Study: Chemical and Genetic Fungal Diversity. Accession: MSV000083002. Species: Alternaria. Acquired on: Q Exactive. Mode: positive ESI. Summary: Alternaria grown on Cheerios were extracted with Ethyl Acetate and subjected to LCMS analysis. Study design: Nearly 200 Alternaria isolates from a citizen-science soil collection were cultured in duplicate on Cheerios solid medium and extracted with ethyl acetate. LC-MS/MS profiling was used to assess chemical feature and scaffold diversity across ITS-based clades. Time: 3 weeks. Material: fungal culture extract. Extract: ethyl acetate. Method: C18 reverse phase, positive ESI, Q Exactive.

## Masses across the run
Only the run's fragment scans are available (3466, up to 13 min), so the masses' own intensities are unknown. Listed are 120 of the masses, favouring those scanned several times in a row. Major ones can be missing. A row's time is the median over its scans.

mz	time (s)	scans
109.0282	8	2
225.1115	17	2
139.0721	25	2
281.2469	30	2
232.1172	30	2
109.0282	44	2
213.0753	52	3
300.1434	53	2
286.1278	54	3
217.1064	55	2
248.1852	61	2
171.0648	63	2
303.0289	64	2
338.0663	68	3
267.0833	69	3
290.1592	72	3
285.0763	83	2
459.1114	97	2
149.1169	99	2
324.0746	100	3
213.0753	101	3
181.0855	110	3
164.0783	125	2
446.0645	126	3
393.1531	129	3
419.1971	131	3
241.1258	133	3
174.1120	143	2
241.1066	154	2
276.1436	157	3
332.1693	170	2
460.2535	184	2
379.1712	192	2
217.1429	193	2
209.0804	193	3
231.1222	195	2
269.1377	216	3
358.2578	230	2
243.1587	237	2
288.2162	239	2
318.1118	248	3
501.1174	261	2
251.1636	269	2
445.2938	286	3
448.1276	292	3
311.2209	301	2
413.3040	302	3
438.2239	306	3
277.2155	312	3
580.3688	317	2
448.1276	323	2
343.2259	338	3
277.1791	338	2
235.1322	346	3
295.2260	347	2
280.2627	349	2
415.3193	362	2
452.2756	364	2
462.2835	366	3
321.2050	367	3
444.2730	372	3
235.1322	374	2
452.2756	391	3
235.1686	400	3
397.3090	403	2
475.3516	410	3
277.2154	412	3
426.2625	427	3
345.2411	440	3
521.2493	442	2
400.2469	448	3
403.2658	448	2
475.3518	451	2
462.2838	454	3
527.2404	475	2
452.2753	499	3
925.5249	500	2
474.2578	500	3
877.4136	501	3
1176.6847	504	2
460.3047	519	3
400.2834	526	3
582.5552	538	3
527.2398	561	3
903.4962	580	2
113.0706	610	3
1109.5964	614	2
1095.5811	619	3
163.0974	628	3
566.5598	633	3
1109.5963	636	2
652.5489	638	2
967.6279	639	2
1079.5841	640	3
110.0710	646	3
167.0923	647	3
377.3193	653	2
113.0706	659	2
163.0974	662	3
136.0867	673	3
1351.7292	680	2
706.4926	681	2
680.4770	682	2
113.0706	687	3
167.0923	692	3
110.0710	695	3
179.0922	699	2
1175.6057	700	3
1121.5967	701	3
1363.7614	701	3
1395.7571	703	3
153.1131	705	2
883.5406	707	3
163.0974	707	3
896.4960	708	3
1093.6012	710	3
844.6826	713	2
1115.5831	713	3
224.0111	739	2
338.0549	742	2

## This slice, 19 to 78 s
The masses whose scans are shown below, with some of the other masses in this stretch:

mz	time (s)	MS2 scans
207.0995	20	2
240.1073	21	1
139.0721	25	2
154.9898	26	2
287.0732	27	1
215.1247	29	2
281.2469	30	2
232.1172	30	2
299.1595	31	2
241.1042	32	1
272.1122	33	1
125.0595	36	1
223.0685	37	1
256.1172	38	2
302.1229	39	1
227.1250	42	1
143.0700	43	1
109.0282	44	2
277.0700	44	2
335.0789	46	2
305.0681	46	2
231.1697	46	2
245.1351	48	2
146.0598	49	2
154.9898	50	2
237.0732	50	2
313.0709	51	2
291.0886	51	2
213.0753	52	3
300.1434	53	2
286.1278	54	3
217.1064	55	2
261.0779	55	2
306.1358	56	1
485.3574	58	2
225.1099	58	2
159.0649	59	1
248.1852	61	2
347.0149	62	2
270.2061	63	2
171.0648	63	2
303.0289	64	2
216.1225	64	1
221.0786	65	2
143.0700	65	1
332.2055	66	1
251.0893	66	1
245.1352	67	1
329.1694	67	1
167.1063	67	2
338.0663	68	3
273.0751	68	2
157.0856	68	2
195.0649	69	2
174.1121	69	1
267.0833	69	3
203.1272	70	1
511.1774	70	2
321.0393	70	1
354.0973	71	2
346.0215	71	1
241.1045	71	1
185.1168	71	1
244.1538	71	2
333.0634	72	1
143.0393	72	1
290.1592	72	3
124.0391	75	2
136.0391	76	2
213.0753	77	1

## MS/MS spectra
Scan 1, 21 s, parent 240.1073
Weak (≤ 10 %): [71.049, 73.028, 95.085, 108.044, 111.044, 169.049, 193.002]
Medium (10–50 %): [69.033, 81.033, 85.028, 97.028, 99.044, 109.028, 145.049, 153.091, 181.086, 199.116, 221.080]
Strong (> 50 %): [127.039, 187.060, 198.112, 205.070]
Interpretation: Likely formula C8H14O7 ([M+NH4]+, ion C8H18NO7+). (p = 0.95).
Peak assignments: m/z 69.033 C4H5O+; m/z 71.049 C4H7O+ (loss of C4H11NO6); m/z 73.028 C3H5O2+ (loss of C5H13NO5); m/z 81.033 C5H5O+; m/z 85.028 C4H5O2+; m/z 95.085 C7H11+; m/z 97.028 C5H5O2+; m/z 99.044 C5H7O2+; m/z 109.028 C6H5O2+; m/z 111.044 C6H7O2+; m/z 127.039 C6H7O3+; m/z 145.049 C6H9O4+; m/z 169.049 C8H9O4+; m/z 187.060 C8H11O5+ (loss of 2 H2O + NH3); m/z 205.070 C8H13O6+ (loss of H2O + NH3)

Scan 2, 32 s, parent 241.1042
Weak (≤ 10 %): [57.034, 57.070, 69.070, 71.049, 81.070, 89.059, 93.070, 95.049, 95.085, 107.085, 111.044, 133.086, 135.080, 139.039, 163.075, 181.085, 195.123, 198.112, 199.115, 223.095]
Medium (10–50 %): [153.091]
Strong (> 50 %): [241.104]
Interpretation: Ion formula C10H18NaO5+; adduct and structure open. This ion alone may not settle the call. (p = 0.97).
Peak assignments: m/z 57.034 C3H5O+ (loss of C7H13NaO4); m/z 57.070 C4H9+ (loss of C6H9NaO5); m/z 69.070 C5H9+ (loss of C5H9NaO5); m/z 71.049 C4H7O+ (loss of C6H11NaO4); m/z 81.070 C6H9+ (loss of C4H9NaO5); m/z 89.059 C4H9O2+ (loss of C6H9NaO3); m/z 93.070 C7H9+; m/z 95.049 C6H7O+; m/z 95.085 C7H11+ (loss of C3H7NaO5); m/z 107.085 C8H11+; m/z 111.044 C6H7O2+; m/z 133.086 C6H13O3+ (loss of C4H5NaO2); m/z 135.080 C9H11O+; m/z 139.039 C7H7O3+; m/z 153.091 C9H13O2+; m/z 163.075 C10H11O2+; m/z 181.085 C10H13O3+; m/z 241.104 C10H18NaO5+ (precursor)

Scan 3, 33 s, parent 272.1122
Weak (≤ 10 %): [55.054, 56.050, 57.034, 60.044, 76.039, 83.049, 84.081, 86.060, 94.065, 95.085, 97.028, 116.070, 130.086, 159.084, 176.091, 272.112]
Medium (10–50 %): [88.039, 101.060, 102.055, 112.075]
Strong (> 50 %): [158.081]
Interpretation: Best ion formula, uncertain: C12H18NO6+. (p = 0.81).
Peak assignments: m/z 84.081 C5H10N+ (loss of C7H8O6); m/z 86.060 C4H8NO+ (loss of C8H10O5); m/z 88.039 C3H6NO2+ (loss of C9H12O4); m/z 97.028 C5H5O2+ (loss of C7H13NO4); m/z 101.060 C5H9O2+ (loss of C7H9NO4); m/z 102.055 C4H8NO2+ (loss of C8H10O4); m/z 112.075 C6H10NO+ (loss of C6H8O5); m/z 130.086 C6H12NO2+ (loss of C6H6O4); m/z 158.081 C7H12NO3+ (loss of C5H6O3); m/z 272.112 C12H18NO6+ (precursor)

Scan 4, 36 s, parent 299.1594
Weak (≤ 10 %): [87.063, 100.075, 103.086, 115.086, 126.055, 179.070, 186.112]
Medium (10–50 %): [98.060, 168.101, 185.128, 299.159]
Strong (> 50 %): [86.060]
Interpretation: Best ion formula, uncertain: C14H23N2O5+. (p = 0.71).
Peak assignments: m/z 86.060 C4H8NO+; m/z 98.060 C5H8NO+; m/z 126.055 C6H8NO2+ (loss of C8H15NO3); m/z 168.101 C9H14NO2+ (loss of C5H9NO3); m/z 185.128 C9H17N2O2+ (loss of C5H6O3); m/z 299.159 C14H23N2O5+ (precursor)

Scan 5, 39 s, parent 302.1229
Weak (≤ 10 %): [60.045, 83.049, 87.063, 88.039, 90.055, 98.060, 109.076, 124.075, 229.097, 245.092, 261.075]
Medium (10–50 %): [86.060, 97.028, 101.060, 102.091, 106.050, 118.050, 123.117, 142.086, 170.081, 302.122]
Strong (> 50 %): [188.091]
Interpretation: Precursor loses C5H8O4 to 170.081. Candidate ion formulas, none certain: C13H20NO7+, score 0.69. Under C13H20NO7+: assigned product ions: 188.091 C8H14NO4+, 170.081 C8H12NO3+, 123.117 C9H15+, 101.060 C5H9O2+, 97.028 C5H5O2+, 83.049 C5H7O+. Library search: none.

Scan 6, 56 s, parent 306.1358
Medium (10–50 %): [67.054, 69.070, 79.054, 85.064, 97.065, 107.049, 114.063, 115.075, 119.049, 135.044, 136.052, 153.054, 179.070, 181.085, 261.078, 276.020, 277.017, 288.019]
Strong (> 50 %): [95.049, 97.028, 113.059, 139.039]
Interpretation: Precursor loses C2H7N to 261.078. Fragments with one fitting formula: 115.075 C6H11O2+, 113.059 C6H9O2+, 107.049 C7H7O+, 97.065 C6H9O+, 97.028 C5H5O2+, 95.049 C6H7O+, 85.064 C5H9O+, 79.054 C6H7+, 69.070 C5H9+, 67.054 C5H7+. Candidate ion formulas, none certain: C13H24NO5S+, score 0.42. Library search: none.

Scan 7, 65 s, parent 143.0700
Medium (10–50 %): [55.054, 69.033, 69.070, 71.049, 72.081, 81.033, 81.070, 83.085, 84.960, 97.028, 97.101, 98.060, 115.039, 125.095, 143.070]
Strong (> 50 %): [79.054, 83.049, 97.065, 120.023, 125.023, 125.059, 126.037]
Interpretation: Precursor loses H2O to 125.059, CH2O2 to 97.065, C2H4O2 to 83.049, CH2O2 + H2O to 79.054. Fragments with one fitting formula: 125.059 C7H9O2+, 115.039 C5H7O3+, 98.060 C5H8NO+, 97.065 C6H9O+, 97.028 C5H5O2+, 83.085 C6H11+, 83.049 C5H7O+, 81.070 C6H9+, 81.033 C5H5O+, 79.054 C6H7+, 71.049 C4H7O+, 69.070 C5H9+, 69.033 C4H5O+, 55.054 C4H7+. Formula: undetermined. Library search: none.

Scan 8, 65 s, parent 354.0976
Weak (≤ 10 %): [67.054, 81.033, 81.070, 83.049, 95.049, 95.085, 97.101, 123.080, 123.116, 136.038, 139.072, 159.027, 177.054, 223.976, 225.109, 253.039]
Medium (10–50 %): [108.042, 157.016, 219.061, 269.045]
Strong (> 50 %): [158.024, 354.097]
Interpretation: Best ion formula, uncertain: C14H21NNaO6S+. (p = 0.55).
Peak assignments: m/z 81.070 C6H9+; m/z 95.085 C7H11+; m/z 108.042 C4H7NNaO+; m/z 157.016 C3H9O5S+ (loss of C11H12NNaO); m/z 158.024 C4H9NNaO2S+ (loss of C10H12O4); m/z 219.061 C10H12NaO4+ (loss of C4H9NO2S); m/z 269.045 C10H14NaO5S+ (loss of C4H7NO); m/z 354.097 C14H21NNaO6S+ (precursor)

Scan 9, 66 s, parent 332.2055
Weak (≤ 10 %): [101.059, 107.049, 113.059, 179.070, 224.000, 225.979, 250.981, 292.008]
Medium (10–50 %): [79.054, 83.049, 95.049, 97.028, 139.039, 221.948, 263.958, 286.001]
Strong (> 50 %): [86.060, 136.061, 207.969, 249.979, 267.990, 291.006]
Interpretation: Best ion formula, uncertain: C16H30NO6+. A better scan would help confirm this. Much of the strong signal is not assigned to this ion.

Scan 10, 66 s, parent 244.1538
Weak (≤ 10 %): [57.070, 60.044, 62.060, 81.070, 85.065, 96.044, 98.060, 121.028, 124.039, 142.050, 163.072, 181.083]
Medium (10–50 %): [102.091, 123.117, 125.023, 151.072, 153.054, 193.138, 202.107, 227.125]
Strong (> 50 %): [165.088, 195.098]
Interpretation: Ion formula C12H22NO4+; adduct and structure open. A better scan would help confirm this. Much of the strong signal is not assigned to this ion.

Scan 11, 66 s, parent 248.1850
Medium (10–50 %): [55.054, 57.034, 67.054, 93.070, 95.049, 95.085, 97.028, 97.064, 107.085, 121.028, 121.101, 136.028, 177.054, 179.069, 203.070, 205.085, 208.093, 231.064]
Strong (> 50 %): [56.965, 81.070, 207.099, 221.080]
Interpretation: Best ion formula, uncertain: C12H26NO4+. A better scan would help confirm this.

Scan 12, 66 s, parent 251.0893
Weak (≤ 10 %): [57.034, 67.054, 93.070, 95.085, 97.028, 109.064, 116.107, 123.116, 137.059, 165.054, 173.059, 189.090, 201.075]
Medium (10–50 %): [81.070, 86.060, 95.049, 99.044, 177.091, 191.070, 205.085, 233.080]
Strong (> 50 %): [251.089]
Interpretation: Best ion formula, uncertain: C11H16NaO5+. This ion alone may not settle the call. (p = 0.84).
Peak assignments: m/z 57.034 C3H5O+ (loss of C8H11NaO4); m/z 67.054 C5H7+ (loss of C6H9NaO5); m/z 81.070 C6H9+ (loss of C5H7NaO5); m/z 93.070 C7H9+ (loss of C4H7NaO5); m/z 95.049 C6H7O+ (loss of C5H9NaO4); m/z 95.085 C7H11+ (loss of C4H5NaO5); m/z 97.028 C5H5O2+ (loss of C6H11NaO3); m/z 99.044 C5H7O2+ (loss of C6H9NaO3); m/z 109.064 C7H9O+ (loss of C4H7NaO4); m/z 123.116 C9H15+ (loss of C2HNaO5); m/z 137.059 C8H9O2+ (loss of C3H7NaO3); m/z 165.054 C9H9O3+; m/z 173.059 C11H9O2+; m/z 177.091 C11H13O2+; m/z 191.070 C11H11O3+; m/z 201.075 C9H13O5+ (loss of C2H3Na); m/z 251.089 C11H16NaO5+ (precursor)

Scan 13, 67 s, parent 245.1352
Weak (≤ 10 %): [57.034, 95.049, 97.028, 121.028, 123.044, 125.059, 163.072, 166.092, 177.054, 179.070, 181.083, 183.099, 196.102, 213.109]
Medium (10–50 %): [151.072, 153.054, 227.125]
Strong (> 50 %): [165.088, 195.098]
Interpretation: Best ion formula, uncertain: C8H17N6O3+. (p = 0.70).
Peak assignments: m/z 163.072 C6H7N6+; m/z 165.088 C6H9N6+; m/z 181.083 C6H9N6O+; m/z 195.098 C7H11N6O+; m/z 227.125 C8H15N6O2+ (loss of H2O)

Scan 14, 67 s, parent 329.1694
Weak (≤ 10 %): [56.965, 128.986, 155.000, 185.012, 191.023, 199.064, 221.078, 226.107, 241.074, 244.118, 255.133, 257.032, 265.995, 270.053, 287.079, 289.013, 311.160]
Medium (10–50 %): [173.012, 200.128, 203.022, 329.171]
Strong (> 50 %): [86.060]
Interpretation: Best ion formula, uncertain: C15H25N2O6+. (p = 0.76).
Peak assignments: m/z 86.060 C4H8NO+; m/z 200.128 C10H18NO3+ (loss of C5H7NO3); m/z 226.107 C11H16NO4+ (loss of C4H9NO2); m/z 244.118 C11H18NO5+ (loss of C4H7NO); m/z 255.133 C12H19N2O4+ (loss of C3H6O2); m/z 311.160 C15H23N2O5+ (loss of H2O); m/z 329.171 C15H25N2O6+ (precursor)

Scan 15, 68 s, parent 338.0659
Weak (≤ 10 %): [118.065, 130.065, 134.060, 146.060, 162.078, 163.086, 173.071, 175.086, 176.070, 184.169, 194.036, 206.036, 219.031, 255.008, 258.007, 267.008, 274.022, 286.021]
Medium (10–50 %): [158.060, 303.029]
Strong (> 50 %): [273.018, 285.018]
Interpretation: Likely formula C12H14Cl2N2O4 ([M+NH4]+, ion C12H18Cl2N3O4+). (p = 0.86).
Peak assignments: m/z 118.065 C8H8N+; m/z 130.065 C9H8N+; m/z 146.060 C9H8NO+; m/z 158.060 C10H8NO+; m/z 163.086 C9H11N2O+ (loss of C3H7Cl2NO3); m/z 175.086 C10H11N2O+; m/z 176.070 C10H10NO2+; m/z 206.036 C11H9ClNO+; m/z 219.031 C11H8ClN2O+; m/z 255.008 C11H9Cl2N2O+; m/z 273.018 C11H11Cl2N2O2+; m/z 285.018 C12H11Cl2N2O2+ (loss of 2 H2O + NH3); m/z 303.029 C12H13Cl2N2O3+ (loss of H2O + NH3)
Structure candidates for C12H14Cl2N2O4 [M+NH4]+, most likely first: NC(=O)c1ccc(C(O)C(CO)NC(=O)C(Cl)Cl)cc1 (0.18); O=CNc1ccc(C(O)C(CO)NC(=O)C(Cl)Cl)cc1 (in silico) (0.12); other (0.70)

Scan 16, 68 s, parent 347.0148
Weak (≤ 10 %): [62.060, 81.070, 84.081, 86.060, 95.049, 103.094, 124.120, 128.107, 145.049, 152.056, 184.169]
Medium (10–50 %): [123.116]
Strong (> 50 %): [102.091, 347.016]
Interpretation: Fragments with one fitting formula: 123.116 C9H15+, 102.091 C5H12NO+, 81.070 C6H9+, 62.060 C2H8NO+. Candidate ion formulas, none certain: C13H17BrClN2O2+, score 0.11. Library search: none.

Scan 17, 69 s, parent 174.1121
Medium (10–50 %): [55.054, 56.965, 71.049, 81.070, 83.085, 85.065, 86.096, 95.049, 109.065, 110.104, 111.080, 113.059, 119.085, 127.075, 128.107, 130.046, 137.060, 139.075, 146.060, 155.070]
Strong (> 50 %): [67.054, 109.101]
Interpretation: Ion formula C8H16NO3+; adduct and structure open. (p = 0.99).
Peak assignments: m/z 55.054 C4H7+ (loss of C4H9NO3); m/z 67.054 C5H7+ (loss of C3H9NO3); m/z 71.049 C4H7O+ (loss of C4H9NO2); m/z 81.070 C6H9+ (loss of C2H7NO3); m/z 83.085 C6H11+ (loss of C2H5NO3); m/z 85.065 C5H9O+ (loss of C3H7NO2); m/z 86.096 C5H12N+ (loss of C3H4O3); m/z 95.049 C6H7O+; m/z 109.065 C7H9O+; m/z 111.080 C7H11O+ (loss of CH5NO2); m/z 113.059 C6H9O2+ (loss of C2H7NO); m/z 127.075 C7H11O2+ (loss of CH5NO); m/z 128.107 C7H14NO+ (loss of CH2O2); m/z 139.075 C8H11O2+ (loss of H2O + NH3)

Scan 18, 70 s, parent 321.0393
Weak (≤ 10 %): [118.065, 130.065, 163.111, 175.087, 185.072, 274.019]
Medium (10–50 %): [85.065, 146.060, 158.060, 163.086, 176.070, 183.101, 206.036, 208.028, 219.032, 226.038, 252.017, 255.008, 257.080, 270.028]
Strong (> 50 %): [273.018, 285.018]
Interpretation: [M+H]+ of C12H14Cl2N2O4; a weak lead is NC(=O)c1ccc(C(O)C(CO)NC(=O)C(Cl)Cl)cc1 or something close to it. (p = 0.51).
Peak assignments: m/z 85.065 C5H9O+; m/z 118.065 C8H8N+; m/z 130.065 C9H8N+ (loss of C3H7Cl2NO4); m/z 146.060 C9H8NO+ (loss of C3H7Cl2NO3); m/z 158.060 C10H8NO+; m/z 163.086 C9H11N2O+ (loss of C3H4Cl2O3); m/z 163.111 C11H15O+ (loss of CCl2N2O3); m/z 175.087 C10H11N2O+ (loss of C2H4Cl2O3); m/z 176.070 C10H10NO2+ (loss of C2H5Cl2NO2); m/z 183.101 C10H15O3+ (loss of C2Cl2N2O); m/z 185.072 C10H14ClO+ (loss of C2HClN2O3); m/z 206.036 C11H9ClNO+; m/z 208.028 C8H12Cl2NO+ (loss of C4H3NO3); m/z 219.032 C11H8ClN2O+; m/z 252.017 C9H12Cl2NO3+ (loss of C3H3NO); m/z 255.008 C11H9Cl2N2O+; m/z 273.018 C11H11Cl2N2O2+ (loss of CH4O2); m/z 285.018 C12H11Cl2N2O2+ (loss of 2 H2O)
Structure candidates for C12H14Cl2N2O4 [M+H]+, most likely first: NC(=O)c1ccc(C(O)C(CO)NC(=O)C(Cl)Cl)cc1 (0.36); O=CNc1ccc(C(O)C(CO)NC(=O)C(Cl)Cl)cc1 (in silico) (0.03); other (0.61)

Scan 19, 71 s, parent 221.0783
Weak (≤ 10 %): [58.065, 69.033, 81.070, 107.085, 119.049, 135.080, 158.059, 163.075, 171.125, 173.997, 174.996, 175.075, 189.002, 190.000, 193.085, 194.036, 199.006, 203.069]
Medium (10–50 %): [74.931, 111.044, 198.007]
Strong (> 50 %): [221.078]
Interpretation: Ion formula C10H14NaO4+; adduct and structure open. This ion alone may not settle the call.

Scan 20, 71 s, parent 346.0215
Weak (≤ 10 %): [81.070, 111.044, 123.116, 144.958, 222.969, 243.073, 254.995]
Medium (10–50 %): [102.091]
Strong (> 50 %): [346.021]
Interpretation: Fragments with one fitting formula: 123.116 C9H15+, 111.044 C6H7O2+, 102.091 C5H12NO+, 81.070 C6H9+. Candidate ion formulas, none certain: C12H12NO9S+, score 0.36. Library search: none.

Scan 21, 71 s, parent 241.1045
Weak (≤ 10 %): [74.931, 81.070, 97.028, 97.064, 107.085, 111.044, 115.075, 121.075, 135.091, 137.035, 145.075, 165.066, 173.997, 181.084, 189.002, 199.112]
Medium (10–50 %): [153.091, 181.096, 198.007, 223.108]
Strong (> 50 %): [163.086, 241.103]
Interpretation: Ion formula C10H18NaO5+; adduct and structure open. A better scan would help confirm this. Much of the strong signal is not assigned to this ion.

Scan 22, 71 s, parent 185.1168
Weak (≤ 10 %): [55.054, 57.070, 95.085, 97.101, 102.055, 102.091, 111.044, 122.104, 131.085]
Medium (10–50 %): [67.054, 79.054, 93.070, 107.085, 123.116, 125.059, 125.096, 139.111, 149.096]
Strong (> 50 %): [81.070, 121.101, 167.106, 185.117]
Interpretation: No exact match. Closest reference: Loliolide, CC1(C)CC(O)CC2(C)OC(=O)C=C12 ([M+H]+ 197.1172), shifted by -12.0000 (-C). So [M+H]+ of C10H16O3. The formula is firmer than the structure.
Peak assignments: m/z 67.054 C5H7+ (loss of C5H10O3); m/z 79.054 C6H7+ (loss of C4H10O3); m/z 81.070 C6H9+ (loss of C4H8O3); m/z 93.070 C7H9+ (loss of C3H8O3); m/z 95.085 C7H11+ (loss of C3H6O3); m/z 97.101 C7H13+ (loss of C3H4O3); m/z 107.085 C8H11+ (loss of C2H6O3); m/z 111.044 C6H7O2+ (loss of C4H10O); m/z 121.101 C9H13+ (loss of CH2O2 + H2O); m/z 123.116 C9H15+ (loss of CH2O3); m/z 125.059 C7H9O2+ (loss of C3H8O); m/z 125.096 C8H13O+ (loss of C2H4O2); m/z 131.085 C10H11+ (loss of 3 H2O); m/z 139.111 C9H15O+ (loss of CH2O2); m/z 149.096 C10H13O+ (loss of 2 H2O); m/z 167.106 C10H15O2+ (loss of H2O); m/z 185.117 C10H17O3+ (precursor)

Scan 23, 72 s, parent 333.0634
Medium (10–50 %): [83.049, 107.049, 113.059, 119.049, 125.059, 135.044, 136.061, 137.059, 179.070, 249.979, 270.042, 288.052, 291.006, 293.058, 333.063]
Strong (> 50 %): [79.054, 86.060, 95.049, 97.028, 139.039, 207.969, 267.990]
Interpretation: Fragments with one fitting formula: 139.039 C7H7O3+, 137.059 C8H9O2+, 125.059 C7H9O2+, 113.059 C6H9O2+, 107.049 C7H7O+, 97.028 C5H5O2+, 95.049 C6H7O+, 86.060 C4H8NO+, 83.049 C5H7O+, 79.054 C6H7+. Formula: undetermined. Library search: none.

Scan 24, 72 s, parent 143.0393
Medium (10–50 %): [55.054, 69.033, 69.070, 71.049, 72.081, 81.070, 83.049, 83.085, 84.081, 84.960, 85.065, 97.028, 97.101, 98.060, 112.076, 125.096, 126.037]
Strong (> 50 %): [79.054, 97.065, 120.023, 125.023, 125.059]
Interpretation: Fragments with one fitting formula: 98.060 C5H8NO+, 97.065 C6H9O+, 83.049 C5H7O+, 81.070 C6H9+, 79.054 C6H7+, 71.049 C4H7O+, 69.070 C5H9+, 69.033 C4H5O+. Formula: undetermined. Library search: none.

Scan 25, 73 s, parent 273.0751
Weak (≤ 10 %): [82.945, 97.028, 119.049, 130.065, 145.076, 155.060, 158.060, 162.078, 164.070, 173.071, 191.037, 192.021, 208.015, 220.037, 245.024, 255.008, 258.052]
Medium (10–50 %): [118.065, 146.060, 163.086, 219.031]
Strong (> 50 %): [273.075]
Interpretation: Reads as calcium adduct ion (CaC9H17N2O5+). (p = 0.50)

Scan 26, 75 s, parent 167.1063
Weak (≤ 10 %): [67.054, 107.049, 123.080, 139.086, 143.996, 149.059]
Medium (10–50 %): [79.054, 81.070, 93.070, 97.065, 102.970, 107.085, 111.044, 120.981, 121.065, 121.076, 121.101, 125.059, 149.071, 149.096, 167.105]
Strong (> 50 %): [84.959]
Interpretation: Likely formula C10H14O2 ([M+H]+, ion C10H15O2+). (p = 0.75).
Peak assignments: m/z 67.054 C5H7+ (loss of C5H8O2); m/z 79.054 C6H7+ (loss of C4H8O2); m/z 81.070 C6H9+ (loss of C4H6O2); m/z 93.070 C7H9+ (loss of C3H6O2); m/z 97.065 C6H9O+ (loss of C4H6O); m/z 107.049 C7H7O+ (loss of C3H8O); m/z 107.085 C8H11+ (loss of C2H4O2); m/z 111.044 C6H7O2+ (loss of C4H8); m/z 121.065 C8H9O+ (loss of C2H6O); m/z 121.101 C9H13+ (loss of CH2O2); m/z 123.080 C8H11O+ (loss of C2H4O); m/z 125.059 C7H9O2+ (loss of C3H6); m/z 149.096 C10H13O+ (loss of H2O); m/z 167.105 C10H15O2+ (precursor)
Structure candidates for C10H14O2 [M+H]+, most likely first: Perillic acid, C=C(C)C1CC=C(C(=O)O)CC1 (0.20); myrtenic acid, CC1(C)C2CC=C(C(=O)O)C1C2 (0.06); other (0.74)

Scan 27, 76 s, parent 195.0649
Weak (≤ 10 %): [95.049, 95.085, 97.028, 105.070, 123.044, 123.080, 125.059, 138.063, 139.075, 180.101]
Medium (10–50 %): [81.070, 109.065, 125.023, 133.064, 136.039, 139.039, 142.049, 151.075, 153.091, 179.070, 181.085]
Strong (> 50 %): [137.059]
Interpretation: Likely formula C10H10O4 ([M+H]+, ion C10H11O4+). (p = 0.77).
Peak assignments: m/z 81.070 C6H9+ (loss of C4H2O4); m/z 95.049 C6H7O+ (loss of C4H4O3); m/z 95.085 C7H11+ (loss of C3O4); m/z 97.028 C5H5O2+ (loss of C5H6O2); m/z 105.070 C8H9+ (loss of C2H2O4); m/z 109.065 C7H9O+ (loss of C3H2O3); m/z 123.044 C7H7O2+ (loss of C3H4O2); m/z 123.080 C8H11O+ (loss of C2O3); m/z 125.023 C6H5O3+ (loss of C4H6O); m/z 125.059 C7H9O2+ (loss of C3H2O2); m/z 133.064 C9H9O+ (loss of CH2O3); m/z 137.059 C8H9O2+ (loss of C2H2O2); m/z 139.039 C7H7O3+ (loss of C3H4O); m/z 139.075 C8H11O2+ (loss of C2O2); m/z 151.075 C9H11O2+ (loss of CO2)

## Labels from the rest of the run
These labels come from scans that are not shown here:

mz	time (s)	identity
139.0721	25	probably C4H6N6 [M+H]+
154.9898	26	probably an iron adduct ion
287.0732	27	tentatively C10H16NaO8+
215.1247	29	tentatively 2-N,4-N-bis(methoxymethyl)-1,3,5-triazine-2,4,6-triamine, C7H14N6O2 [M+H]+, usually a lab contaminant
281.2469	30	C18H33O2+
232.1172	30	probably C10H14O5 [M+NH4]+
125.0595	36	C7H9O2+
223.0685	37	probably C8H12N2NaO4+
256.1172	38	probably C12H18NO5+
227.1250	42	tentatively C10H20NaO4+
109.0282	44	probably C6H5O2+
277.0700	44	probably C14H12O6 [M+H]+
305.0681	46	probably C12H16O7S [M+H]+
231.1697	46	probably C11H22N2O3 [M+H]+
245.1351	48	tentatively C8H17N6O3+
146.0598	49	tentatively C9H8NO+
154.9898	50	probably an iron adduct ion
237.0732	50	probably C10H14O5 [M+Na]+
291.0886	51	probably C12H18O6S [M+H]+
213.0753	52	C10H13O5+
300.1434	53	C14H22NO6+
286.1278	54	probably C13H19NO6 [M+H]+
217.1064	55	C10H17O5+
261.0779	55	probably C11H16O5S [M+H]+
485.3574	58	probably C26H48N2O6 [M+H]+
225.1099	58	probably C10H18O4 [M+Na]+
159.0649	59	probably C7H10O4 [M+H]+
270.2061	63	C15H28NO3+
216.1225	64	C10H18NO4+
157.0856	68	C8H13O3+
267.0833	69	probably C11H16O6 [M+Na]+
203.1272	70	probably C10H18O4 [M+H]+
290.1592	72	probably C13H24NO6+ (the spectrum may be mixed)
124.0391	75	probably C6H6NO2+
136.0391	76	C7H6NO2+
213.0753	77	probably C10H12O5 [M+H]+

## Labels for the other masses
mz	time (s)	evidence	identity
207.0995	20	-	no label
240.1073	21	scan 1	probably C8H14O7 [M+NH4]+
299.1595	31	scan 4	tentatively C14H23N2O5+
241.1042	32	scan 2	probably C10H18NaO5+
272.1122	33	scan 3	tentatively C12H18NO6+
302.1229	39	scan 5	no label
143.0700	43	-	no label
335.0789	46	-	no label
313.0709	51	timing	probably [M+Na]+ of the molecule that gives 291.0886 (C12H18O6S)
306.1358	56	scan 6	no label
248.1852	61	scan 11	tentatively C12H26NO4+
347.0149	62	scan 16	no label
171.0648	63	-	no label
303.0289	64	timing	probably [M+H-H2O]+ of the molecule that gives 338.0663 (C12H14Cl2N2O4)
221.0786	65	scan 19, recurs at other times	probably C10H14NaO4+ (perhaps background, or a peak's tail)
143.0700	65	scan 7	no label
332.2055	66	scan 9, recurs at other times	tentatively C16H30NO6+ (the spectrum may be mixed) (perhaps background, or a peak's tail)
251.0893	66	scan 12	tentatively C11H16NaO5+
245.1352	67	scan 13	tentatively C8H17N6O3+
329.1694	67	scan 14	tentatively C15H25N2O6+
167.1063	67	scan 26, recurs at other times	probably C10H14O2 [M+H]+ (perhaps background, or a peak's tail)
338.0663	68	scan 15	probably C12H14Cl2N2O4 [M+NH4]+
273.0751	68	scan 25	probably a calcium adduct ion
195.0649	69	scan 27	probably C10H10O4 [M+H]+
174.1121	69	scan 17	C8H16NO3+
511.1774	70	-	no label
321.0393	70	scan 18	tentatively NC(=O)c1ccc(C(O)C(CO)NC(=O)C(Cl)Cl)cc1 or an isomer, C12H14Cl2N2O4 [M+H]+
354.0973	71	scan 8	tentatively C14H21NNaO6S+
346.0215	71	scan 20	no label
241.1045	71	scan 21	probably C10H18NaO5+ (the spectrum may be mixed)
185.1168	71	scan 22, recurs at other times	probably C10H16O3 [M+H]+ (perhaps background, or a peak's tail)
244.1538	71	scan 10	probably C12H22NO4+ (the spectrum may be mixed)
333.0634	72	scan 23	no label
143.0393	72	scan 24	no label

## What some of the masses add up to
- At 51 s, 2 masses probably come from one molecule, C12H18O6S: 291.0886 [M+H]+ and 313.0709 [M+Na]+.
- At 68 s, 2 masses probably come from one molecule, C12H14Cl2N2O4: 338.0663 [M+NH4]+ and 303.0289 [M+H-H2O]+.